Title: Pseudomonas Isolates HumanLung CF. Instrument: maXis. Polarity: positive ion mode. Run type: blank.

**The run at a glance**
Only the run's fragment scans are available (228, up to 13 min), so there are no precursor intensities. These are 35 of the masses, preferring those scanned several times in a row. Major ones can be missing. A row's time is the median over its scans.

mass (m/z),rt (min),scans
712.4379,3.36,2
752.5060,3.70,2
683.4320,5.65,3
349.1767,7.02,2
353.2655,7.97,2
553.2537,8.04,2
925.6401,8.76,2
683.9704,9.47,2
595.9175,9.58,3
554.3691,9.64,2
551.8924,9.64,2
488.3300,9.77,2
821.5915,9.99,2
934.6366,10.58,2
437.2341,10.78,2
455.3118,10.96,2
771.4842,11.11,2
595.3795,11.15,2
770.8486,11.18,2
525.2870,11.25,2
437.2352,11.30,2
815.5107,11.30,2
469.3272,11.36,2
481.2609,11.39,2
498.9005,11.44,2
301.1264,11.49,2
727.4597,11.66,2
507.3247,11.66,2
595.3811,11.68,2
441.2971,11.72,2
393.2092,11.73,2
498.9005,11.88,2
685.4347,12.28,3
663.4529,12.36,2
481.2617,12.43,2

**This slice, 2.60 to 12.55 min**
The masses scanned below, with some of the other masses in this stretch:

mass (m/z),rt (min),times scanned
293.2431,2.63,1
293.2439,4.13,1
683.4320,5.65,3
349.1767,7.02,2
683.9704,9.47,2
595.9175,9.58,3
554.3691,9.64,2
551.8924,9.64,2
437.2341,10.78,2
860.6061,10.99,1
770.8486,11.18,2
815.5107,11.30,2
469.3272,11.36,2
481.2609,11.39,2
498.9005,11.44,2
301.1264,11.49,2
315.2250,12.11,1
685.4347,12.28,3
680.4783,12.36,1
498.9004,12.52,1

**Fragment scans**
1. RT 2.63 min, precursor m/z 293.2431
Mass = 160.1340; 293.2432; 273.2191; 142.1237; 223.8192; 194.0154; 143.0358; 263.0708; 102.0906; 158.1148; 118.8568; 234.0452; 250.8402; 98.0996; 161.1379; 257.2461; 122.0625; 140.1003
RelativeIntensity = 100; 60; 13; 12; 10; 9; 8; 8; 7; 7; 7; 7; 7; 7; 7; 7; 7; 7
[M+H]+ of C14H32N2O4; best candidate, uncertain: Edetol, CC(O)CN(CCN(CC(C)O)CC(C)O)CC(C)O. Confidence 0.56.
Annotated peaks:
- 293.2432: C14H33N2O4+ (precursor)
- 160.1340: C8H18NO2+
- 102.0906: C5H12NO+
Candidates for C14H32N2O4 [M+H]+, with the chance of each:
- 0.56 Edetol, CC(O)CN(CCN(CC(C)O)CC(C)O)CC(C)O
- 0.07 OCCCN(CCCO)CCN(CCCO)CCCO
- 0.37 something else

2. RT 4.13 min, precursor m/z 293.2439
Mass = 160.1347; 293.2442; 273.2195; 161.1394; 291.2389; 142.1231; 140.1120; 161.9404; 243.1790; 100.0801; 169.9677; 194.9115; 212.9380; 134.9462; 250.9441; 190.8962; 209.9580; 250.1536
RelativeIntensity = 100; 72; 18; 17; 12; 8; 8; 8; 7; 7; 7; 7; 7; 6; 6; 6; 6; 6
Tentative composition C14H33N2O4+.

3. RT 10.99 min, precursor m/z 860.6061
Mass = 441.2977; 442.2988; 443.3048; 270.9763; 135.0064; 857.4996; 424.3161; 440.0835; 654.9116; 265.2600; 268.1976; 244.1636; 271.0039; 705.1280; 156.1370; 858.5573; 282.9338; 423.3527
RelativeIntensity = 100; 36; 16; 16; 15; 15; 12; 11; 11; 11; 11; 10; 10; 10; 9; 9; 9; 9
Tentative composition C52H84NaO8+. What was isolated is the M+1 isotope of that ion.

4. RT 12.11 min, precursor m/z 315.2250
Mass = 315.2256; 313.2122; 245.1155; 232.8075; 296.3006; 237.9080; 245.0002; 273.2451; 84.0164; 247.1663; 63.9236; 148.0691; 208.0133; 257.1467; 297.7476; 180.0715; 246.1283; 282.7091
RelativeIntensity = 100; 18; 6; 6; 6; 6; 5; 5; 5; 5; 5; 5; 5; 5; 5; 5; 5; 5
Tentative composition C14H32N2NaO4+. This ion alone may not settle the call.

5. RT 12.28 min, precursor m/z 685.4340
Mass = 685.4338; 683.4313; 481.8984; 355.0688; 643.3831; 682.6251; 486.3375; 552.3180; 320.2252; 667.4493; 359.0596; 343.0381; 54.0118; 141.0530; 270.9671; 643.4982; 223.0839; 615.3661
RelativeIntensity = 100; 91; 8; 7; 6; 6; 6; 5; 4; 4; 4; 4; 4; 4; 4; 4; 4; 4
Tentative composition C42H63NaO4P+. This ion alone may not settle the call.

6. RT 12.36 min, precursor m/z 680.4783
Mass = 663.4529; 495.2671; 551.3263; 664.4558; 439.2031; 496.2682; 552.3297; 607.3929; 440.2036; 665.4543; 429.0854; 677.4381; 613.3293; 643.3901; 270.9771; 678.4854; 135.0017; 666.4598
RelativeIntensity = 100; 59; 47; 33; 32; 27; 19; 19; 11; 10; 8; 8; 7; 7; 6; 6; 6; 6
[M+NH4]+ of C42H63O4P; best candidate, uncertain: Tris(2,4-di-tert-butylphenyl)phosphate, CC(C)(C)c1ccc(OP(=O)(Oc2ccc(C(C)(C)C)cc2C(C)(C)C)Oc2ccc(C(C)(C)C)cc2C(C)(C)C)c(C(C)(C)C)c1. Confidence 0.59. Likely class: Organic phosphoric acids and derivatives.
Annotated peaks:
- 665.4543: C41H64NO4P+•
- 663.4529: C42H64O4P+ loss of NH3
- 607.3929: C38H56O4P+ loss of C4H11N
- 551.3263: C34H48O4P+
- 495.2671: C30H40O4P+
- 439.2031: C26H32O4P+
Candidates for C42H63O4P [M+NH4]+, with the chance of each:
- 0.59 Tris(2,4-di-tert-butylphenyl)phosphate, CC(C)(C)c1ccc(OP(=O)(Oc2ccc(C(C)(C)C)cc2C(C)(C)C)Oc2ccc(C(C)(C)C)cc2C(C)(C)C)c(C(C)(C)C)c1
- 0.41 something else

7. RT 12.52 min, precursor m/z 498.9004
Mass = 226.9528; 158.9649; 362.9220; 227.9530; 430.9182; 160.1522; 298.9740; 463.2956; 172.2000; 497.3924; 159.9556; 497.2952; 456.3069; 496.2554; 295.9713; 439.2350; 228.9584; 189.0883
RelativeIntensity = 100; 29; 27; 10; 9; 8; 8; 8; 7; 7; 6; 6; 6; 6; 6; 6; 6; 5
Reads as salt cluster ion. Confidence 0.65.

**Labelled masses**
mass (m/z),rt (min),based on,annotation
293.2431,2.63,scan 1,"tentatively Edetol, C14H32N2O4 [M+H]+, usually a lab contaminant"
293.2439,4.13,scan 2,tentatively C14H33N2O4+
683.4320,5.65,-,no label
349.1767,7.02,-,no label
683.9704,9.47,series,"likely an ethoxylated polymer, in a series with steps of C2H4O"
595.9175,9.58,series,"likely an ethoxylated polymer, in a series with steps of C2H4O"
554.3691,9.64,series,"likely an ethoxylated polymer, in a series with steps of C2H4O"
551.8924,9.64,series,"likely an ethoxylated polymer, in a series with steps of C2H4O"
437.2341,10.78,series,"likely an ethoxylated polymer, in a series with steps of C2H4O"
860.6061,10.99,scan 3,perhaps an isotope peak of C52H84NaO8+
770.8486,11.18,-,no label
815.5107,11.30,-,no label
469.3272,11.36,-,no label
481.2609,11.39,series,"likely an ethoxylated polymer, in a series with steps of C2H4O"
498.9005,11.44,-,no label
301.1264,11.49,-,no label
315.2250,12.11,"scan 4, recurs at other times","tentatively C14H32N2NaO4+ (perhaps background, or a peak's tail)"
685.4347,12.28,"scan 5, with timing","probably [M+Na]+ of the molecule that gives 680.4783 (tentatively Tris(2,4-di-tert-butylphenyl)phosphate), usually a lab contaminant"
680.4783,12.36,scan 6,"tentatively Tris(2,4-di-tert-butylphenyl)phosphate, C42H63O4P [M+NH4]+, usually a lab contaminant"
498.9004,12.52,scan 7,probably a salt cluster ion

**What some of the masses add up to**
- At 12.36 min, 2 masses probably come from one molecule, tentatively Tris(2,4-di-tert-butylphenyl)phosphate (C42H63O4P), usually a lab contaminant: 680.4783 [M+NH4]+ and 685.4347 [M+Na]+.